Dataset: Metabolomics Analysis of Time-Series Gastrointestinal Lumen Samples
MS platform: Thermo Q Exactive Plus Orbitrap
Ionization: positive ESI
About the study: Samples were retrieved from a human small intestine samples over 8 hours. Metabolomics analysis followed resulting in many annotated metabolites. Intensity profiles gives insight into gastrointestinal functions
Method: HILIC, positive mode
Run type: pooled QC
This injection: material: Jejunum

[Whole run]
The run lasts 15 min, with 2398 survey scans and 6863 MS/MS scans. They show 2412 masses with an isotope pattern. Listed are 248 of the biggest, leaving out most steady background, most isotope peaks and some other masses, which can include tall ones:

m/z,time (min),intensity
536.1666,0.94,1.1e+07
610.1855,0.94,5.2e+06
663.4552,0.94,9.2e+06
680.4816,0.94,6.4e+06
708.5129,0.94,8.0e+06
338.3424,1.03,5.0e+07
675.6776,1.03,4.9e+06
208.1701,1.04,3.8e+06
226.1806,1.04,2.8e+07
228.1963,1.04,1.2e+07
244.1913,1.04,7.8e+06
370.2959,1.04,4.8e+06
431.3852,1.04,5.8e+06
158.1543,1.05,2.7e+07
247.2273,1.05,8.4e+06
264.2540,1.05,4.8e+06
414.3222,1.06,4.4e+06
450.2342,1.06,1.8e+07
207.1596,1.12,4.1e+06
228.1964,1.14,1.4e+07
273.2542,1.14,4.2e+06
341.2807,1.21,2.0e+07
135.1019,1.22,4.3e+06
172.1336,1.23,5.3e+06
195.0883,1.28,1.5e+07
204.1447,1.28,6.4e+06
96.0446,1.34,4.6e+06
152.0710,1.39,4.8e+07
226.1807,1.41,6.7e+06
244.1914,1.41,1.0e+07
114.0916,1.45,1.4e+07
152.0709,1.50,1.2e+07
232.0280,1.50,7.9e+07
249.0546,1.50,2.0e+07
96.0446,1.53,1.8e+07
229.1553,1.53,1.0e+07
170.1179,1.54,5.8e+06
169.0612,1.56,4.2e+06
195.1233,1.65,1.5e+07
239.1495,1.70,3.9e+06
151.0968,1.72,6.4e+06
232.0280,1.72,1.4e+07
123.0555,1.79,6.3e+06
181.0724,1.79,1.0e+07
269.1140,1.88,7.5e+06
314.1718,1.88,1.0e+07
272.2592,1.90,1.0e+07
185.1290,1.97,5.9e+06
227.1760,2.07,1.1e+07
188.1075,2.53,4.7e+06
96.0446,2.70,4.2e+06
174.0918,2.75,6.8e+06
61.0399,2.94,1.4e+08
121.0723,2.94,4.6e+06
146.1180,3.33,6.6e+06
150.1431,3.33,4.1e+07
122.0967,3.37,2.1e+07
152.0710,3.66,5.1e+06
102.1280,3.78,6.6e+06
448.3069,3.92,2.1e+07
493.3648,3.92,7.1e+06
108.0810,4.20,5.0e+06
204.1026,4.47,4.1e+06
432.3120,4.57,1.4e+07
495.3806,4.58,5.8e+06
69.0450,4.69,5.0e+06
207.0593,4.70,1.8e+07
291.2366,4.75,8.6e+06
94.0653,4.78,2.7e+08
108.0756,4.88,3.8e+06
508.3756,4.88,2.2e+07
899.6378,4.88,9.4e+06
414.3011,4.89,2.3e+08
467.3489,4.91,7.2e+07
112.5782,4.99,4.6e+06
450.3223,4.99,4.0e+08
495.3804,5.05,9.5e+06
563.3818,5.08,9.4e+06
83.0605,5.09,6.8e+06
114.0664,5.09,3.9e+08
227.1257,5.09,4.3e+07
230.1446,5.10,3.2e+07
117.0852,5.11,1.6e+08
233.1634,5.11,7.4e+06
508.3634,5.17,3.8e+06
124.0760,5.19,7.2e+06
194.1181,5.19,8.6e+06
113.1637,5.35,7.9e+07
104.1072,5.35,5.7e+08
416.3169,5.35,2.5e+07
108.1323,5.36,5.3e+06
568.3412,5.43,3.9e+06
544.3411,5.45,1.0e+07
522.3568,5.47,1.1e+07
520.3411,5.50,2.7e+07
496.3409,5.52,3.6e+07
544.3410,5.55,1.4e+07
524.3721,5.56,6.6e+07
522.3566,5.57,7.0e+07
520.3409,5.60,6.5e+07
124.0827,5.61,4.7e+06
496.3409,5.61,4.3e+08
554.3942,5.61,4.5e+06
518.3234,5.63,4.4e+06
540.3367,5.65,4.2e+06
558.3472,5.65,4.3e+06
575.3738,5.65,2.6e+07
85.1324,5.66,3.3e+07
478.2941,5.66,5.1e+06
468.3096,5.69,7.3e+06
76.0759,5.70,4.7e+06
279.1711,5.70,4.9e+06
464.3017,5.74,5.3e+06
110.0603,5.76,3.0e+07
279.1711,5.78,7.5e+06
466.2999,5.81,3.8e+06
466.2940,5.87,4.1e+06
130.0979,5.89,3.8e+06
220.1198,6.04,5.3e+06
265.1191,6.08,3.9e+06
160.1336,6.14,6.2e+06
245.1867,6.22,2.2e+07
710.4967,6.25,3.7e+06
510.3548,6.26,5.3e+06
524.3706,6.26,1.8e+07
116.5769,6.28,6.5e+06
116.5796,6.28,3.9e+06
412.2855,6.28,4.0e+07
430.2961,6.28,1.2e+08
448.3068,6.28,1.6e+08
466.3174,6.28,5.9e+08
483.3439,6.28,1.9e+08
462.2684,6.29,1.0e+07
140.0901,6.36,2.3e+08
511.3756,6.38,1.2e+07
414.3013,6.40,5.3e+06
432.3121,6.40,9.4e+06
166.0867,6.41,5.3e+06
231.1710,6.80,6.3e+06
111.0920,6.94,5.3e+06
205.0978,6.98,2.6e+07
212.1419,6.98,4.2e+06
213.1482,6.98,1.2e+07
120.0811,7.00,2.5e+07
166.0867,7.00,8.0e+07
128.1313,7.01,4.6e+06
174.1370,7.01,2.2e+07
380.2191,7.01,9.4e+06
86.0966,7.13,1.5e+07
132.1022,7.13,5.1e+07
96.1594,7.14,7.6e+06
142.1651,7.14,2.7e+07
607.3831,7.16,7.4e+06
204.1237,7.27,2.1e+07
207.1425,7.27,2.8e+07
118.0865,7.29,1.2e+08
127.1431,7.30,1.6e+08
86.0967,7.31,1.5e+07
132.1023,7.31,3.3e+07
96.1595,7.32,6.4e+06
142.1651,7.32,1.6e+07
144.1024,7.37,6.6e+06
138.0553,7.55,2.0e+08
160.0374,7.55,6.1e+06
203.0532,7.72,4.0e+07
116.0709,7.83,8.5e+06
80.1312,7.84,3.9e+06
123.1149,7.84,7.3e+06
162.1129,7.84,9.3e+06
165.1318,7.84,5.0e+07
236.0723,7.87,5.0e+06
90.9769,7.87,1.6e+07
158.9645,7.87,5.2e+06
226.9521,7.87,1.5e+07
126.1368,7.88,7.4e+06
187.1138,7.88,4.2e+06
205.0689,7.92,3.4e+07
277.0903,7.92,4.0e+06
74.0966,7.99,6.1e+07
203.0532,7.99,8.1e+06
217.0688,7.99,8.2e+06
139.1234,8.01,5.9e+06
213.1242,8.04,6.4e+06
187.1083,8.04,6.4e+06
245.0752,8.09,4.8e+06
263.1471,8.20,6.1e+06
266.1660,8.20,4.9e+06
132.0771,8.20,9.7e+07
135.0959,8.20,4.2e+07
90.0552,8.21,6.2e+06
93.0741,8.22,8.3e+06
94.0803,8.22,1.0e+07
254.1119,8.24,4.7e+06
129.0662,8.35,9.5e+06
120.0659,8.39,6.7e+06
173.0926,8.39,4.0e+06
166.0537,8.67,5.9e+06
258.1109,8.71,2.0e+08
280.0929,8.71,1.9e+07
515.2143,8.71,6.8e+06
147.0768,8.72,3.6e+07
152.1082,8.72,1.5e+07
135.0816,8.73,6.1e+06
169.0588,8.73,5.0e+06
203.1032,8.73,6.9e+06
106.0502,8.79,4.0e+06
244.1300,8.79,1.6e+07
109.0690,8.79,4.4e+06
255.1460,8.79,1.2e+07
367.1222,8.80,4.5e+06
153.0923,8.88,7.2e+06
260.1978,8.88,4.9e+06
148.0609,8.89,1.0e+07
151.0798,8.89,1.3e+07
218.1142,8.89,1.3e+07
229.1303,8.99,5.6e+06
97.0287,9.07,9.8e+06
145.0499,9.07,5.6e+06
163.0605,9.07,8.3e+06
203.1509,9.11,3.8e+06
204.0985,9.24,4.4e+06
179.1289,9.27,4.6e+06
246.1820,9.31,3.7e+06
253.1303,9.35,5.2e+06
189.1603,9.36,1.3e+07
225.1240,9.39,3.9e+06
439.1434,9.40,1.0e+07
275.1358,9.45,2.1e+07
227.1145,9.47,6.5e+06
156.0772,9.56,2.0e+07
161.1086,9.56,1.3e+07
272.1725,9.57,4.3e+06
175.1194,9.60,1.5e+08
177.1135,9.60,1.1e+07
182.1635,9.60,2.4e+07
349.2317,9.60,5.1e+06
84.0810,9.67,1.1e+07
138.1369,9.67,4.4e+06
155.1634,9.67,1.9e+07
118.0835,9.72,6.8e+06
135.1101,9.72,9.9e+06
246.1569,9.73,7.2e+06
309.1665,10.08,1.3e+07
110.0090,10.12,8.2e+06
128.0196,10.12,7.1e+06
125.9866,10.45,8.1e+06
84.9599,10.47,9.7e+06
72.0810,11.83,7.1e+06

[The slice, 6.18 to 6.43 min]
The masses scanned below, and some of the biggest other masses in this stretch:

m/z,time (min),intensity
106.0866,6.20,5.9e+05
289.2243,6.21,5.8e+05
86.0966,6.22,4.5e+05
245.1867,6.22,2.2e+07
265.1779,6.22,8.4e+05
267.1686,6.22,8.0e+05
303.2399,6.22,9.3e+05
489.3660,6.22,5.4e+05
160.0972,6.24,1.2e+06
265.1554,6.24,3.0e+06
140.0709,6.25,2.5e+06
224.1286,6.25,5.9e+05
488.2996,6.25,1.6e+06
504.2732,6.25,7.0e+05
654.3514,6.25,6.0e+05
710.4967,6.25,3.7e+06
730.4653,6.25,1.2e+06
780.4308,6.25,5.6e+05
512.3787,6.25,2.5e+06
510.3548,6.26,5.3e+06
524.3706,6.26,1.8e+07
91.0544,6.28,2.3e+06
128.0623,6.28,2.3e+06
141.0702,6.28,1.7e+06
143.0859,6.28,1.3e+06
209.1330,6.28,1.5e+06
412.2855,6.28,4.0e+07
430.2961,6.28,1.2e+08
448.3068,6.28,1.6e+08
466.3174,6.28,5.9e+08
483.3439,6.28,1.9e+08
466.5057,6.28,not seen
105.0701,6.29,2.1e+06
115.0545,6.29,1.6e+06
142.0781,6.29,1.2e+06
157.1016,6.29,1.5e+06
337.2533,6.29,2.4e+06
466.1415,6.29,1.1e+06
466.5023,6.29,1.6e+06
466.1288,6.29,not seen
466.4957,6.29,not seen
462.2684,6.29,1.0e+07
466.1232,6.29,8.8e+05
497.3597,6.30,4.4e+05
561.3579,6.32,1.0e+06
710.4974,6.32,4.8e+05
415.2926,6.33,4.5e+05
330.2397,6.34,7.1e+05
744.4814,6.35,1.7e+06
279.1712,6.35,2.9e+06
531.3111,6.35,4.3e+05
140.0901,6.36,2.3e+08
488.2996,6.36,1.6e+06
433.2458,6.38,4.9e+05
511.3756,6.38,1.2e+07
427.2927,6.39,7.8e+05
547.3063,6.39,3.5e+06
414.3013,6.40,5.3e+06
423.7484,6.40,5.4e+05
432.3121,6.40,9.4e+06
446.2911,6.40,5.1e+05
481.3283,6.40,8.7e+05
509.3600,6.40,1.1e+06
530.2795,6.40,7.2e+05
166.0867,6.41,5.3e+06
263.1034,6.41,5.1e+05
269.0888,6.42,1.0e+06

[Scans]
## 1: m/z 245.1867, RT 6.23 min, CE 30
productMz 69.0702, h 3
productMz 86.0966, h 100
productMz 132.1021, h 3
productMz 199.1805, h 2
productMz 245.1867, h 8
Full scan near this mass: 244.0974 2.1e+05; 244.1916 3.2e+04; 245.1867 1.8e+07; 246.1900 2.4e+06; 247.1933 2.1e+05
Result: C12H25N2O3+; most likely C12H24N2O3 as [M+H]+. No structure assigned.
Peak formulas, by exact mass: 245.1867: C12H25N2O3+ (precursor); 86.0966: C5H12N+
Possible structures for C12H24N2O3 [M+H]+ (probability): Isoleucylisoleucine, CCC(C)C(N)C(=O)NC(C(=O)O)C(C)CC 6%; Leucylleucine, CC(C)CC(N)C(=O)NC(CC(C)C)C(=O)O 5%; H-Leu-Ile-OH, CCC(C)C(NC(=O)C(N)CC(C)C)C(=O)O 5%; H-Ile-Leu-OH, CCC(C)C(N)C(=O)NC(CC(C)C)C(=O)O 4%; none of these 80%

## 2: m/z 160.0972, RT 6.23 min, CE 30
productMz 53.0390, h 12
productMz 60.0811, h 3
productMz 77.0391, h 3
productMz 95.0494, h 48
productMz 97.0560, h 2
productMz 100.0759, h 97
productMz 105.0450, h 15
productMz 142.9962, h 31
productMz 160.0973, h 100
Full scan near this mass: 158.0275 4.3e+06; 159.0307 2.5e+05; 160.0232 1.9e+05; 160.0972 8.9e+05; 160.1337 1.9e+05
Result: C7H14NO3+; most likely C7H13NO3 as [M+H]+. No structure assigned.
Peak formulas, by exact mass: 160.0973: C7H14NO3+ (precursor); 100.0759: C5H10NO+ loss of C2H4O2; 95.0494: C6H7O+; 53.0390: C4H5+

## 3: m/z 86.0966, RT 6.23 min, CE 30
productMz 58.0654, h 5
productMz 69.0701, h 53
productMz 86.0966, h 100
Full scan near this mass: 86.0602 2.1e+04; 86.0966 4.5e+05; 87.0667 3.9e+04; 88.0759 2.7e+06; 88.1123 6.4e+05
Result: The ion is C5H12N+. This scan alone may not settle the call.
Peak formulas, by exact mass: 86.0966: C5H12N+ (precursor); 69.0701: C5H9+ loss of NH3; 58.0654: C3H8N+ loss of C2H4

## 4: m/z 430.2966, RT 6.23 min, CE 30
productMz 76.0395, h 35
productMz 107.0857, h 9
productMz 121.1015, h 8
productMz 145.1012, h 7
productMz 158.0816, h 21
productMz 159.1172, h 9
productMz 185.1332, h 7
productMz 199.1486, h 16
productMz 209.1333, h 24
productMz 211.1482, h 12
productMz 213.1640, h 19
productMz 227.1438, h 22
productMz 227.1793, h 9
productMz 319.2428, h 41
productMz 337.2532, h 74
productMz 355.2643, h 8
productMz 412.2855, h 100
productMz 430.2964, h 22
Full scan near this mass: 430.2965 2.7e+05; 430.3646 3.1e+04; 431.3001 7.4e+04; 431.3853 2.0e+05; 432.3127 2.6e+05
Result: The ion is C26H40NO4+.
Peak formulas, by exact mass: 430.2964: C26H40NO4+ (precursor); 412.2855: C26H38NO3+ loss of H2O; 355.2643: C24H35O2+ loss of C2H5NO2; 337.2532: C24H33O+ loss of C2H7NO3; 319.2428: C24H31+; 227.1793: C17H23+; 227.1438: C16H19O+; 213.1640: C16H21+; 211.1482: C16H19+; 209.1333: C16H17+; 199.1486: C15H19+; 185.1332: C14H17+; 159.1172: C12H15+; 158.0816: C7H12NO3+; 145.1012: C11H13+; 121.1015: C9H13+; 107.0857: C8H11+; 76.0395: C2H6NO2+

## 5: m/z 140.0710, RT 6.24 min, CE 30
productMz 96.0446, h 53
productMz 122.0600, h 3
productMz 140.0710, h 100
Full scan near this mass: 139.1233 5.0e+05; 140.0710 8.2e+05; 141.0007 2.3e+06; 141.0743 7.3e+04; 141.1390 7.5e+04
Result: The ion is C7H10NO2+.
Peak formulas, by exact mass: 140.0710: C7H10NO2+ (precursor); 122.0600: C7H8NO+ loss of H2O; 96.0446: C5H6NO+ loss of C2H4O

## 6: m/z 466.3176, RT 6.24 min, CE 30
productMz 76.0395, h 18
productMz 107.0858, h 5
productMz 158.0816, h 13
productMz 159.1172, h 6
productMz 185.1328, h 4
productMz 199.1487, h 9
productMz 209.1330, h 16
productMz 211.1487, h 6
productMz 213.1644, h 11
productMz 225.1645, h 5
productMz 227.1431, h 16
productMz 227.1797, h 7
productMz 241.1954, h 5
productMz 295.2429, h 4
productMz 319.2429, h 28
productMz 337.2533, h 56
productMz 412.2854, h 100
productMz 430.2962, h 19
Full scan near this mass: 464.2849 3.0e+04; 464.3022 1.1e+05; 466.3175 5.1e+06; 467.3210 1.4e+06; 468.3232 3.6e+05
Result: glycocholic acid, C26H43NO6, [M+H]+, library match (level 2). SMILES CC(CCC(=O)NCC(=O)O)C1CCC2C3C(O)CC4CC(O)CCC4(C)C3CC(O)C12C.
Peak formulas, by exact mass: 430.2962: C26H40NO4+ loss of 2 H2O; 412.2854: C26H38NO3+ loss of 3 H2O; 337.2533: C24H33O+; 319.2429: C24H31+; 241.1954: C18H25+; 227.1797: C17H23+; 227.1431: C16H19O+; 225.1645: C17H21+; 213.1644: C16H21+; 211.1487: C16H19+; 209.1330: C16H17+; 199.1487: C15H19+; 185.1328: C14H17+; 159.1172: C12H15+; 158.0816: C7H12NO3+ (*C(C)CCC(=O)NCC(=O)O); 107.0858: C8H11+; 76.0395: C2H6NO2+

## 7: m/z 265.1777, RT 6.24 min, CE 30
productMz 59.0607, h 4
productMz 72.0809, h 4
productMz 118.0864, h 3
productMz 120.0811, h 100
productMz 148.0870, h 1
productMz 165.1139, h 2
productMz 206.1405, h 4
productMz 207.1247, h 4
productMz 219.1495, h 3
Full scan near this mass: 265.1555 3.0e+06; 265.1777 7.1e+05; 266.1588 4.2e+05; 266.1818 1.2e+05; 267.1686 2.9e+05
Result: Ion formula probably C12H21N6O+. Another ion of the same compound would help confirm this. The spectrum may be mixed.
Peak formulas, by exact mass: 206.1405: C10H16N5+ loss of C2H5NO; 120.0811: C8H10N+; 59.0607: C2H7N2+

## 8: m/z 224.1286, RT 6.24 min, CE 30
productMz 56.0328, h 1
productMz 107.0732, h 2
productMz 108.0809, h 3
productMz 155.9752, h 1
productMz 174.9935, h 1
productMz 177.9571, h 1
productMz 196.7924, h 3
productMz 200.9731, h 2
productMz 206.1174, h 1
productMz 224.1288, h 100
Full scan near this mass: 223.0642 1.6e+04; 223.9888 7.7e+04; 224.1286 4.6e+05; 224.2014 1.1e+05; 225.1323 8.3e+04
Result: Ion formula probably C12H18NO3+.

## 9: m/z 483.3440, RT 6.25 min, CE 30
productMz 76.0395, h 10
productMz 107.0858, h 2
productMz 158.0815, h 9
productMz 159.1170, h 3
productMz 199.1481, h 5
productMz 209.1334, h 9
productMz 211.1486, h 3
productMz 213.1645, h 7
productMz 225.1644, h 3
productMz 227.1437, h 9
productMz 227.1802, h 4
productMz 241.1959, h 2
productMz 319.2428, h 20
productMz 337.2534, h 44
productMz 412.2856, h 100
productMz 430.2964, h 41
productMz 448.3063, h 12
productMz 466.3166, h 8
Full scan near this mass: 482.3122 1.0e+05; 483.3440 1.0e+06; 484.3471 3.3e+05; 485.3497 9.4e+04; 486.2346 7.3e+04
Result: Comes out with scan 6, and together they fit one molecule, C26H43NO6, as [M+H]+ there and [M+NH4]+ here. [M+NH4]+ of C26H43NO6. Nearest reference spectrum glycocholic acid, CC(CCC(=O)NCC(=O)O)C1CCC2C3C(O)CC4CC(O)CCC4(C)C3CC(O)C12C; the fit is partial, so an isomer is as likely.
Peak formulas, by exact mass: 430.2964: C26H40NO4+ loss of 2 H2O + NH3; 412.2856: C26H38NO3+; 337.2534: C24H33O+; 319.2428: C24H31+; 241.1959: C18H25+; 227.1802: C17H23+; 227.1437: C16H19O+; 225.1644: C17H21+; 213.1645: C16H21+; 211.1486: C16H19+; 209.1334: C16H17+; 199.1481: C15H19+; 159.1170: C12H15+; 158.0815: C7H12NO3+; 107.0858: C8H11+; 76.0395: C2H6NO2+

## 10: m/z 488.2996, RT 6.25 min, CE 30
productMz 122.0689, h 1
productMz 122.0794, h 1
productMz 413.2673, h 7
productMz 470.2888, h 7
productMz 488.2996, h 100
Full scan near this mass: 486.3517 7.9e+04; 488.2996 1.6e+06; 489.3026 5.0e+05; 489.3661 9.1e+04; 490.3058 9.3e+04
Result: [M+Na]+ of C26H43NO6: glycocholic acid, CC(CCC(=O)NCC(=O)O)C1CCC2C3C(O)CC4CC(O)CCC4(C)C3CC(O)C12C, or an isomer much like it.
Peak formulas, by exact mass: 488.2996: C26H43NNaO6+ (precursor); 470.2888: C26H41NNaO5+ loss of H2O; 413.2673: C24H38NaO4+ loss of C2H5NO2
Possible structures for C26H43NO6 [M+Na]+ (probability): glycocholic acid, CC(CCC(=O)NCC(=O)O)C1CCC2C3C(O)CC4CC(O)CCC4(C)C3CC(O)C12C 36%; glycohyocholic acid, CC(CCC(=O)NCC(=O)O)C1CCC2C3C(O)C(O)C4CC(O)CCC4(C)C3CCC12C 8%; CC(CCC(=O)NCC(=O)O)C1CCC2C3CC(O)C4CC(O)CCC4(C)C3CC(O)C12C 7%; CC(CCC(=O)NCC(=O)O)C1CCC2C3(O)CCC4CC(O)CCC4(C)C3CC(O)C12C 5%; none of these 44%

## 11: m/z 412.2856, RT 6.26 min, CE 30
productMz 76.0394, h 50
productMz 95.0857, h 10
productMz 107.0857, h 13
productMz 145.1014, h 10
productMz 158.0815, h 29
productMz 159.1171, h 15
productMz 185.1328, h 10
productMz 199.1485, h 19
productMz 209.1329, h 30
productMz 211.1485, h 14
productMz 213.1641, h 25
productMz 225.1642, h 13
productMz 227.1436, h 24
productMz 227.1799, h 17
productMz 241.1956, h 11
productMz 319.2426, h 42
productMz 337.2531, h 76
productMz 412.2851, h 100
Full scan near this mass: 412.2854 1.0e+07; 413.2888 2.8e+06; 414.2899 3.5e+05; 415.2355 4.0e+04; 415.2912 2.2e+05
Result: Comes out with scan 6, which has this ion among its fragments, so it may be a piece formed before the scan. Without that clue: The ion is C26H38NO3+. May be an in-source fragment.
Peak formulas, by exact mass: 412.2851: C26H38NO3+ (precursor); 337.2531: C24H33O+ loss of C2H5NO2; 319.2426: C24H31+ loss of C2H7NO3; 241.1956: C18H25+; 227.1799: C17H23+; 227.1436: C16H19O+; 225.1642: C17H21+; 213.1641: C16H21+; 211.1485: C16H19+; 209.1329: C16H17+; 199.1485: C15H19+; 185.1328: C14H17+; 159.1171: C12H15+; 158.0815: C7H12NO3+; 145.1014: C11H13+; 107.0857: C8H11+; 95.0857: C7H11+; 76.0394: C2H6NO2+

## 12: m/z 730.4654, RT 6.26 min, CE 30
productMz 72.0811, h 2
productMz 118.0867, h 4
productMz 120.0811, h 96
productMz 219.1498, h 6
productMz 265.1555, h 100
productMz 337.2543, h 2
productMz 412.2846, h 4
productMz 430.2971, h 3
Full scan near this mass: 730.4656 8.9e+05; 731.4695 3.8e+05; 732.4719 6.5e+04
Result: Candidate ion formulas, none certain: C40H64N3O9+, score 0.52. If C40H64N3O9+: peaks explained: 265.1555 C14H21N2O3+, 219.1498 C13H19N2O+, 120.0811 C8H10N+. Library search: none.

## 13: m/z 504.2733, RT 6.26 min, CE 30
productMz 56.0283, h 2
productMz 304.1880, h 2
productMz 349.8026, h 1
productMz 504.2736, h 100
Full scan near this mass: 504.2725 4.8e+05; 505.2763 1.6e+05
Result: Appears at about the same time as scan 10, and the two masses fit one molecule, C26H43NO6, as [M+Na]+ there and [M+K]+ here. So this ion is probably C26H43KNO6+.

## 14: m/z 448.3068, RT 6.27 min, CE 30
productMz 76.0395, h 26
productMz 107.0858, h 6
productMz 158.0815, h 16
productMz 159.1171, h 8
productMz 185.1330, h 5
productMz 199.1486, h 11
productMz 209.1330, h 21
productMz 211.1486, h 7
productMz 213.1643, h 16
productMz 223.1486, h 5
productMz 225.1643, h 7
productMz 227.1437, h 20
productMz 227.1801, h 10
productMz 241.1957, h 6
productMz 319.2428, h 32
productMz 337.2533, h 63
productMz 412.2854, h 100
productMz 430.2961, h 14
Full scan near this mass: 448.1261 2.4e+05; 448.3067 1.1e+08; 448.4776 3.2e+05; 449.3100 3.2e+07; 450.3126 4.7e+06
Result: Comes out with scan 6, and the two masses fit one molecule, C26H43NO6, as [M+H]+ there and [M+H-H2O]+ here. Neutral formula C26H43NO6 ([M+H-H2O]+); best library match glycocholic acid, SMILES C1CC2(C)C(CC1O)CC(O)C1C2CC(O)C2(C)C(C(C)CCC(=O)NCC(=O)O)CCC12.
Peak formulas, by exact mass: 430.2961: C26H40NO4+ loss of H2O; 412.2854: C26H38NO3+ loss of 2 H2O; 337.2533: C24H33O+; 319.2428: C24H31+; 241.1957: C18H25+; 227.1801: C17H23+; 227.1437: C16H19O+; 225.1643: C17H21+; 223.1486: C17H19+; 213.1643: C16H21+; 211.1486: C16H19+; 209.1330: C16H17+; 199.1486: C15H19+; 185.1330: C14H17+; 159.1171: C12H15+; 158.0815: C7H12NO3+ (*C(C)CCC(=O)NCC(=O)O); 107.0858: C8H11+; 76.0395: C2H6NO2+

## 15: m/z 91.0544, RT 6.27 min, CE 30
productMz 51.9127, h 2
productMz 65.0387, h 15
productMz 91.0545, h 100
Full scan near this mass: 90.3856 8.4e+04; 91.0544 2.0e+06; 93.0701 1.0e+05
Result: The ion is C7H7+.
Peak formulas, by exact mass: 91.0545: C7H7+ (precursor); 65.0387: C5H5+ loss of C2H2

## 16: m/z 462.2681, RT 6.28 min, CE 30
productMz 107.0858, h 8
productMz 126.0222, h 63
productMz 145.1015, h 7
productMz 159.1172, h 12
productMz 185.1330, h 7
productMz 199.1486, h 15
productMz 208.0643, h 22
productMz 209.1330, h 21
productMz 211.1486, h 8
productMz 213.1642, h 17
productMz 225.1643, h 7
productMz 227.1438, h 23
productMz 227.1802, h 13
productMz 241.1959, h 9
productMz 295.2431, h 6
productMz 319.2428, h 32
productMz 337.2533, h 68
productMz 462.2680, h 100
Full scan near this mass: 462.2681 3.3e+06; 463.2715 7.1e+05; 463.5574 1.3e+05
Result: Ion formula probably C26H40NO4S+.
Peak formulas, by exact mass: 462.2680: C26H40NO4S+ (precursor); 337.2533: C24H33O+; 319.2428: C24H31+; 295.2431: C22H31+; 241.1959: C18H25+; 227.1802: C17H23+; 227.1438: C16H19O+; 225.1643: C17H21+; 213.1642: C16H21+; 211.1486: C16H19+; 209.1330: C16H17+; 208.0643: C7H14NO4S+; 199.1486: C15H19+; 185.1330: C14H17+; 159.1172: C12H15+; 145.1015: C11H13+; 126.0222: C2H8NO3S+; 107.0858: C8H11+

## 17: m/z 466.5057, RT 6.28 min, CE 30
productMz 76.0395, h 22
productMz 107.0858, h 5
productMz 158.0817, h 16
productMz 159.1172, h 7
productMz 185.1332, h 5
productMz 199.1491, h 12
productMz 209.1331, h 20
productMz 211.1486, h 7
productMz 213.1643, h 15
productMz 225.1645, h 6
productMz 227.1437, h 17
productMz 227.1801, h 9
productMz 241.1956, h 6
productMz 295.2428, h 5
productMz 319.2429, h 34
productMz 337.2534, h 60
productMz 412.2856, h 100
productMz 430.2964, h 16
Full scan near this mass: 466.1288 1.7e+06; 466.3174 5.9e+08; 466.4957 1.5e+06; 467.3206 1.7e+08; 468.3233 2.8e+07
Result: Small ions: 159.1172 C12H15+, 158.0817 C7H12NO3+, 76.0395 C2H6NO2+. Formula: undetermined. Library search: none.

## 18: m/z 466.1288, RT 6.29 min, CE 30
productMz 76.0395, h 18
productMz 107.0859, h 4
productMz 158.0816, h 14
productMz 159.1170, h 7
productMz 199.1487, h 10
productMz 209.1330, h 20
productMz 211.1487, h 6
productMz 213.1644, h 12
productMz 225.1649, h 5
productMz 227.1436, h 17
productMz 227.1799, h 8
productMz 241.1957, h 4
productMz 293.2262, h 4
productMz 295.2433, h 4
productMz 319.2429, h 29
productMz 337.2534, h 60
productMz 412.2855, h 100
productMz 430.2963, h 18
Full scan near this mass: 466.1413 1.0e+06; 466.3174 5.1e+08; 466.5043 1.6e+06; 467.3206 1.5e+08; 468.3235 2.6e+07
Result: Small ions: 159.1170 C12H15+, 158.0816 C7H12NO3+, 76.0395 C2H6NO2+. Formula: undetermined. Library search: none.

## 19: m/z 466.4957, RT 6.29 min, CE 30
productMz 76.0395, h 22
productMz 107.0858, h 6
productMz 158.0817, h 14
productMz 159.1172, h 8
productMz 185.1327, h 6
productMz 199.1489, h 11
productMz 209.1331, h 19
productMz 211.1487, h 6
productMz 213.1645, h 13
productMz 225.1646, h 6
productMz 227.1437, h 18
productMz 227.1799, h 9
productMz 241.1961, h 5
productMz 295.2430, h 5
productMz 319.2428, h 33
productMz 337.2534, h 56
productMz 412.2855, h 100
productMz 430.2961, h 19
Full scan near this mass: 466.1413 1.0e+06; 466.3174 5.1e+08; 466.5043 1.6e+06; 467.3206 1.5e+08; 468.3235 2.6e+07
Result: Small ions: 159.1172 C12H15+, 158.0817 C7H12NO3+, 107.0858 C8H11+, 76.0395 C2H6NO2+. Formula: undetermined. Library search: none.

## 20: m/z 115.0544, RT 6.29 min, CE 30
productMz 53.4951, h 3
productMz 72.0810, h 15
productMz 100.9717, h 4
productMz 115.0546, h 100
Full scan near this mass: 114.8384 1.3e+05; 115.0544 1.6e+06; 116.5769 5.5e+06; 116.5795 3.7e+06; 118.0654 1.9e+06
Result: Ion formula probably C9H7+. May be an in-source fragment.

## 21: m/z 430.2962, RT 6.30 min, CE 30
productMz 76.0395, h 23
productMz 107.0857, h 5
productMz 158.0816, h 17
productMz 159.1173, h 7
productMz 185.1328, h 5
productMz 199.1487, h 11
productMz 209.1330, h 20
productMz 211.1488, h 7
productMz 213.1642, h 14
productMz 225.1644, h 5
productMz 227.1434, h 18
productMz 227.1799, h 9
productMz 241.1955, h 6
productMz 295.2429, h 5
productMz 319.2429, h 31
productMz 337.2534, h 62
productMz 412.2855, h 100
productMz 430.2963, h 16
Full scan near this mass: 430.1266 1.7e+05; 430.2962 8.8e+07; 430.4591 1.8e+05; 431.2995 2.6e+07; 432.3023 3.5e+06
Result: Appears at about the same time as scan 6, and the two masses fit one molecule, C26H43NO6, as [M+H]+ there and [M+H-2H2O]+ here. So this ion is probably C26H40NO4+.
Peak formulas, by exact mass: 430.2963: C26H40NO4+ (precursor); 412.2855: C26H38NO3+ loss of H2O; 337.2534: C24H33O+ loss of C2H7NO3; 319.2429: C24H31+; 295.2429: C22H31+; 241.1955: C18H25+; 227.1799: C17H23+; 227.1434: C16H19O+; 225.1644: C17H21+; 213.1642: C16H21+; 211.1488: C16H19+; 209.1330: C16H17+; 199.1487: C15H19+; 185.1328: C14H17+; 159.1173: C12H15+; 158.0816: C7H12NO3+; 107.0857: C8H11+; 76.0395: C2H6NO2+

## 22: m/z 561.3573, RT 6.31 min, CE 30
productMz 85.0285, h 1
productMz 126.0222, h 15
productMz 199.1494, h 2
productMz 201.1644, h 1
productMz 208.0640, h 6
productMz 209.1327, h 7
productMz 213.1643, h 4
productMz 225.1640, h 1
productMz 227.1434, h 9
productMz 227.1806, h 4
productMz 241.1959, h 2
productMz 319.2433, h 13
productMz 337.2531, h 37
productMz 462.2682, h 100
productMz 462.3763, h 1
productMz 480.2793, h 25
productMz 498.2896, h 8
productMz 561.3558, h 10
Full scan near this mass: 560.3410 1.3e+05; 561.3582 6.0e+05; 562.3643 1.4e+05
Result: C28H53N2O7S+; most likely C28H49NO7S as [M+NH4]+. No structure assigned.
Peak formulas, by exact mass: 561.3558: C28H53N2O7S+ (precursor); 498.2896: C26H44NO6S+; 480.2793: C26H42NO5S+; 462.2682: C26H40NO4S+; 337.2531: C16H37N2O3S+; 227.1434: C16H19O+; 213.1643: C16H21+; 208.0640: C7H14NO4S+; 126.0222: C2H8NO3S+
Possible structures for C28H49NO7S [M+NH4]+ (probability): CCOC1CCC2(C)C(C1)CC(O)C1C2CC(O)C2(C)C(C(C)CCC(=O)NCCS(=O)(=O)O)CCC12 (in silico) 7%; CCOC1CC2CC(O)CCC2(C)C2CC(O)C3(C)C(C(C)CCC(=O)NCCS(=O)(=O)O)CCC3C12 (in silico) 6%; none of these 87%

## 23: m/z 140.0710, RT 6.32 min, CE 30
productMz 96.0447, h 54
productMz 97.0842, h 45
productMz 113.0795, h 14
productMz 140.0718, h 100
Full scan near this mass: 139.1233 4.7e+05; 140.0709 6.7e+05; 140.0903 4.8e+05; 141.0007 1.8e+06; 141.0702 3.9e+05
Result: The ion is C7H10NO2+. This scan alone may not settle the call.

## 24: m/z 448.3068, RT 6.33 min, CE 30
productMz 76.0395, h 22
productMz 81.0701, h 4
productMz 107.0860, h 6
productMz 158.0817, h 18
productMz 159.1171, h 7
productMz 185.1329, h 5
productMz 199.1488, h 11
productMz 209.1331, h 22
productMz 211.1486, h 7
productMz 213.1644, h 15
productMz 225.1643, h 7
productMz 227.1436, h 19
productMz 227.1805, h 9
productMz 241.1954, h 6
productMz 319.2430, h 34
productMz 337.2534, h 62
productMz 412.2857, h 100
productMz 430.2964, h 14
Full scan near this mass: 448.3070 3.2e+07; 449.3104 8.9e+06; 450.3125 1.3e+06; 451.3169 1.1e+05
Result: Comes out with scan 6, and the two masses fit one molecule, C26H43NO6, as [M+H]+ there and [M+H-H2O]+ here. So this ion is probably C26H42NO5+.
Peak formulas, by exact mass: 430.2964: C26H40NO4+ loss of H2O; 412.2857: C26H38NO3+ loss of 2 H2O; 337.2534: C24H33O+; 319.2430: C24H31+; 241.1954: C18H25+; 227.1805: C17H23+; 227.1436: C16H19O+; 225.1643: C17H21+; 213.1644: C16H21+; 211.1486: C16H19+; 209.1331: C16H17+; 199.1488: C15H19+; 185.1329: C14H17+; 159.1171: C12H15+; 158.0817: C7H12NO3+; 107.0860: C8H11+; 81.0701: C6H9+; 76.0395: C2H6NO2+

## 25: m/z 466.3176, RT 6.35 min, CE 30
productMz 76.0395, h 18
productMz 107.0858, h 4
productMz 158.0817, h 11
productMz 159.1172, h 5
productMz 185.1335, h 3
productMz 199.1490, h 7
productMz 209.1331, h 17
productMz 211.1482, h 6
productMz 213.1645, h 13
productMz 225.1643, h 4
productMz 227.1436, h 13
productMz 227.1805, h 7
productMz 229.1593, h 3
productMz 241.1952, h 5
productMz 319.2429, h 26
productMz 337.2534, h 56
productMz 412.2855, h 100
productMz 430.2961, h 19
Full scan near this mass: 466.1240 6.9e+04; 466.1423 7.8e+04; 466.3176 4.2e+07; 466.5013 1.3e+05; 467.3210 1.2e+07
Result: Putatively glycocholic acid (C26H43NO6, [M+H]+): CC(CCC(=O)NCC(=O)O)C1CCC2C3C(O)CC4CC(O)CCC4(C)C3CC(O)C12C.
Peak formulas, by exact mass: 430.2961: C26H40NO4+ loss of 2 H2O; 412.2855: C26H38NO3+ loss of 3 H2O; 337.2534: C24H33O+; 319.2429: C24H31+; 241.1952: C18H25+; 227.1805: C17H23+; 227.1436: C16H19O+; 225.1643: C17H21+; 213.1645: C16H21+; 211.1482: C16H19+; 209.1331: C16H17+; 199.1490: C15H19+; 185.1335: C14H17+; 159.1172: C12H15+; 158.0817: C7H12NO3+ (*C(C)CCC(=O)NCC(=O)O); 107.0858: C8H11+; 76.0395: C2H6NO2+

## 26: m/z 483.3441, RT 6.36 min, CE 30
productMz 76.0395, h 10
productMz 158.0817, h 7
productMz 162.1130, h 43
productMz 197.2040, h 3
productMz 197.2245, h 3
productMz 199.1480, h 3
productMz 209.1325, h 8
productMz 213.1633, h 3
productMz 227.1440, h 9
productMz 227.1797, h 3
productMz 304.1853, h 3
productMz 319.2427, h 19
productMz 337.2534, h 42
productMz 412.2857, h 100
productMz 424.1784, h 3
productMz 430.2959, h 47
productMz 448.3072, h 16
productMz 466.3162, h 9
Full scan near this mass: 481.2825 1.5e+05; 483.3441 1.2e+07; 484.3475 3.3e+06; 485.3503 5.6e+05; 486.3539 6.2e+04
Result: Appears at about the same time as scan 6, and the two masses fit one molecule, C26H43NO6, as [M+H]+ there and [M+NH4]+ here. Tentative: glycocholic acid (C26H43NO6, [M+NH4]+), CC(CCC(=O)NCC(=O)O)C1CCC2C3C(O)CC4CC(O)CCC4(C)C3CC(O)C12C, or a close isomer.
Peak formulas, by exact mass: 412.2857: C26H38NO3+; 337.2534: C24H33O+; 319.2427: C24H31+; 227.1440: C16H19O+; 209.1325: C16H17+; 158.0817: C7H12NO3+; 76.0395: C2H6NO2+

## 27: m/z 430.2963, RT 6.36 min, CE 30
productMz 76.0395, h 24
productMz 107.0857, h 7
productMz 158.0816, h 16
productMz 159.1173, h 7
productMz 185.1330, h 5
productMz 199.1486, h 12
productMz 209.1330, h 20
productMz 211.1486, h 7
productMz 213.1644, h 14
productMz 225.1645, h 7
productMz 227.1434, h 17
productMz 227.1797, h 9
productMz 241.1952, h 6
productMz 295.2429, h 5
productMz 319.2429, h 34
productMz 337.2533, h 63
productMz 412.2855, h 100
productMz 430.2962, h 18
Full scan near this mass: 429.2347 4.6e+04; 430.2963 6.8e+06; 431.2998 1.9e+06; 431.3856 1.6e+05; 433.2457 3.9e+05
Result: Elutes with scan 6, and the two masses fit one molecule, C26H43NO6, as [M+H]+ there and [M+H-2H2O]+ here. So this ion is probably C26H40NO4+.
Peak formulas, by exact mass: 430.2962: C26H40NO4+ (precursor); 412.2855: C26H38NO3+ loss of H2O; 337.2533: C24H33O+ loss of C2H7NO3; 319.2429: C24H31+; 295.2429: C22H31+; 241.1952: C18H25+; 227.1797: C17H23+; 227.1434: C16H19O+; 225.1645: C17H21+; 213.1644: C16H21+; 211.1486: C16H19+; 209.1330: C16H17+; 199.1486: C15H19+; 185.1330: C14H17+; 159.1173: C12H15+; 158.0816: C7H12NO3+; 107.0857: C8H11+; 76.0395: C2H6NO2+

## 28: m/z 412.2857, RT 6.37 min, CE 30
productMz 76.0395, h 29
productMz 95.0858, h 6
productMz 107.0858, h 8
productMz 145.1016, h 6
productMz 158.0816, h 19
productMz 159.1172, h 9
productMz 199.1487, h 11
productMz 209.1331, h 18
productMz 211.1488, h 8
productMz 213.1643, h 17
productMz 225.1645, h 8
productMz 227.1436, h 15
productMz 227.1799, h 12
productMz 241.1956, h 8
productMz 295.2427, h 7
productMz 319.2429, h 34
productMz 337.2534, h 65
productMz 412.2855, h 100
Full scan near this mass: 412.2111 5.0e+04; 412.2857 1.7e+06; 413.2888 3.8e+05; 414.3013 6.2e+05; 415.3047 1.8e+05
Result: Elutes with scan 6, whose fragments include this mass, so it may be a piece formed before the scan. Without that clue: The ion is C26H38NO3+. Likely class: Steroids and steroid derivatives. May be an in-source fragment.
Peak formulas, by exact mass: 412.2855: C26H38NO3+ (precursor); 337.2534: C24H33O+ loss of C2H5NO2; 319.2429: C24H31+ loss of C2H7NO3; 295.2427: C22H31+; 241.1956: C18H25+; 227.1799: C17H23+; 227.1436: C16H19O+; 225.1645: C17H21+; 213.1643: C16H21+; 211.1488: C16H19+; 209.1331: C16H17+; 199.1487: C15H19+; 159.1172: C12H15+; 158.0816: C7H12NO3+; 145.1016: C11H13+; 107.0858: C8H11+; 95.0858: C7H11+; 76.0395: C2H6NO2+

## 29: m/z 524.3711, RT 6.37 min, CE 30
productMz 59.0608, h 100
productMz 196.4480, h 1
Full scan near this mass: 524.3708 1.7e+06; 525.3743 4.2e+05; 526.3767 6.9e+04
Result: The ion is C28H50N3O6+. Another ion of the same compound would help confirm this.
Peak formulas, by exact mass: 59.0608: C2H7N2+

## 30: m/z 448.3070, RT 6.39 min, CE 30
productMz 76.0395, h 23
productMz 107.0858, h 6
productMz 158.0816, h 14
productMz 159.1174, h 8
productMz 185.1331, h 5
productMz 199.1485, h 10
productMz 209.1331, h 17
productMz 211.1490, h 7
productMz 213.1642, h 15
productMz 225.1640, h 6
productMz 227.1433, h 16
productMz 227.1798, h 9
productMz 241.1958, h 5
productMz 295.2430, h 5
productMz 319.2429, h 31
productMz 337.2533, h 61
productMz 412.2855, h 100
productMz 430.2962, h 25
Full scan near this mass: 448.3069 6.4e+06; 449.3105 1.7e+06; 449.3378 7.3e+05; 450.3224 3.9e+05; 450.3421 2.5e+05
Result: Elutes with scan 6, and the two masses fit one molecule, C26H43NO6, as [M+H]+ there and [M+H-H2O]+ here. The ion is then C26H42NO5+.
Peak formulas, by exact mass: 430.2962: C26H40NO4+ loss of H2O; 412.2855: C26H38NO3+ loss of 2 H2O; 337.2533: C24H33O+; 319.2429: C24H31+; 295.2430: C22H31+; 241.1958: C18H25+; 227.1798: C17H23+; 227.1433: C16H19O+; 225.1640: C17H21+; 213.1642: C16H21+; 211.1490: C16H19+; 209.1331: C16H17+; 199.1485: C15H19+; 185.1331: C14H17+; 159.1174: C12H15+; 158.0816: C7H12NO3+; 107.0858: C8H11+; 76.0395: C2H6NO2+

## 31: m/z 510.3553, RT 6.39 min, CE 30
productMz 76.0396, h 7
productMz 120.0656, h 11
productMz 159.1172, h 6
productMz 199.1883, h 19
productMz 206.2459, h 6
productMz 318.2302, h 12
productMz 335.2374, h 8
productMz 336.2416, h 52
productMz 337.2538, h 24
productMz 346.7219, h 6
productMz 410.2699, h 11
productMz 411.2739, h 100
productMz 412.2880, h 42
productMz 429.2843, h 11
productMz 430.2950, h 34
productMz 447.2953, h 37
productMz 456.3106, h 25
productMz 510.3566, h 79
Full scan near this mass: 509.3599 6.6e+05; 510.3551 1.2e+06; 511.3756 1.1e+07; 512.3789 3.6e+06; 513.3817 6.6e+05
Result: Small ions: 159.1172 C12H15+, 120.0656 C4H10NO3+, 76.0396 C2H6NO2+. Formula: undetermined. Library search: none.

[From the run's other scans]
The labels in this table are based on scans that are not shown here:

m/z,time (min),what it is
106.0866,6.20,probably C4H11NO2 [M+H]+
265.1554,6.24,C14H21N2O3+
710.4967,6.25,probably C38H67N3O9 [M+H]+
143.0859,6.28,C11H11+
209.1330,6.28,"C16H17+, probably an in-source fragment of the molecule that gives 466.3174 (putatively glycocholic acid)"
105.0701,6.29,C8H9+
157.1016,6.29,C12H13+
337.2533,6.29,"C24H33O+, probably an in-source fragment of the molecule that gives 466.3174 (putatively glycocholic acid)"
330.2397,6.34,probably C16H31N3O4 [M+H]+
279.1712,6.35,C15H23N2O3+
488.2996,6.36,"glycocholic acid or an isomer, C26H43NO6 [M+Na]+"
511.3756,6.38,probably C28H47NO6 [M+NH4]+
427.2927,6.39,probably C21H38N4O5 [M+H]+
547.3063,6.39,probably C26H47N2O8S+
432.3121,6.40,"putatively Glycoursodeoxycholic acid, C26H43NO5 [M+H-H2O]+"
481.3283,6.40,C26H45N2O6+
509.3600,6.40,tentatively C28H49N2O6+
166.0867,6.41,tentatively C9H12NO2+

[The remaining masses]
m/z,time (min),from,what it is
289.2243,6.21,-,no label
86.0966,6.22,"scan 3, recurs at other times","probably C5H12N+ (perhaps background, or a peak's tail)"
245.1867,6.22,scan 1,probably C12H24N2O3 [M+H]+
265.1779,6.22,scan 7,tentatively C12H21N6O+ (the spectrum may be mixed)
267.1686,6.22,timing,probably [M+Na]+ of the molecule that gives 245.1867 (C12H24N2O3)
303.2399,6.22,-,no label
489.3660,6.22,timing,probably [2M+H]+ of the molecule that gives 245.1867 (C12H24N2O3)
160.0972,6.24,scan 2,probably C7H13NO3 [M+H]+
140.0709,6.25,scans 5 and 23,C7H10NO2+
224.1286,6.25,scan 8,tentatively C12H18NO3+
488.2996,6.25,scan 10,"glycocholic acid or an isomer, C26H43NO6 [M+Na]+"
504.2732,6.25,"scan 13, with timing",probably [M+K]+ of the molecule that gives 488.2996 (glycocholic acid or an isomer)
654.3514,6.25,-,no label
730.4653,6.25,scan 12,no label
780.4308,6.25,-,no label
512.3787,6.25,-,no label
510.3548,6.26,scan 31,no label
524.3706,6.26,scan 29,probably C28H50N3O6+
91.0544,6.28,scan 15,C7H7+
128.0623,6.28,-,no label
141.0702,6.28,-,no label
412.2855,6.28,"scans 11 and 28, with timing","C26H38NO3+, probably an in-source fragment of the molecule that gives 466.3174 (putatively glycocholic acid)"
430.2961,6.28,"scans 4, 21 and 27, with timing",probably [M+H-2H2O]+ of the molecule that gives 466.3174 (putatively glycocholic acid)
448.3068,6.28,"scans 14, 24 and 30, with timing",probably [M+H-H2O]+ of the molecule that gives 466.3174 (putatively glycocholic acid)
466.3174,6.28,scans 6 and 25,"putatively glycocholic acid, C26H43NO6 [M+H]+"
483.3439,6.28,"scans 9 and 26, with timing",probably [M+NH4]+ of the molecule that gives 466.3174 (putatively glycocholic acid)
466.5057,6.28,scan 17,no label
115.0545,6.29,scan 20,tentatively C9H7+
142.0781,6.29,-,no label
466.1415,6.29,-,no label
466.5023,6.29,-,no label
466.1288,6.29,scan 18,no label
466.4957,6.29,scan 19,no label
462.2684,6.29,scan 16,tentatively C26H40NO4S+
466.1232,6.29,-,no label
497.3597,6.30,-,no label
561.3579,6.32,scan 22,probably C28H49NO7S [M+NH4]+
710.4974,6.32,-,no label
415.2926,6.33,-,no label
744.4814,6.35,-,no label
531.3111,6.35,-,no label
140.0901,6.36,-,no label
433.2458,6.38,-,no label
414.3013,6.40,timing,probably [M+H-2H2O]+ of the molecule that gives 432.3121 (putatively Glycoursodeoxycholic acid)
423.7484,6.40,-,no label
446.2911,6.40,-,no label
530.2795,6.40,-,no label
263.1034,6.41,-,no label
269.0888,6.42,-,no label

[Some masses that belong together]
- At 6.22 min, 3 masses probably come from one molecule, C12H24N2O3: 245.1867 [M+H]+, 267.1686 [M+Na]+ and 489.3660 [2M+H]+.
- At 6.25 min, 2 masses probably come from one molecule, glycocholic acid or an isomer (C26H43NO6): 488.2996 [M+Na]+ and 504.2732 [M+K]+.
- At 6.28 min, 7 masses probably come from one molecule, putatively glycocholic acid (C26H43NO6): 466.3174 [M+H]+, 483.3439 [M+NH4]+, 448.3068 [M+H-H2O]+, 430.2961 [M+H-2H2O]+, 209.1330 fragment, 337.2533 fragment and 412.2855 fragment.
- At 6.40 min, 2 masses probably come from one molecule, putatively Glycoursodeoxycholic acid (C26H43NO5): 432.3121 [M+H-H2O]+ and 414.3013 [M+H-2H2O]+.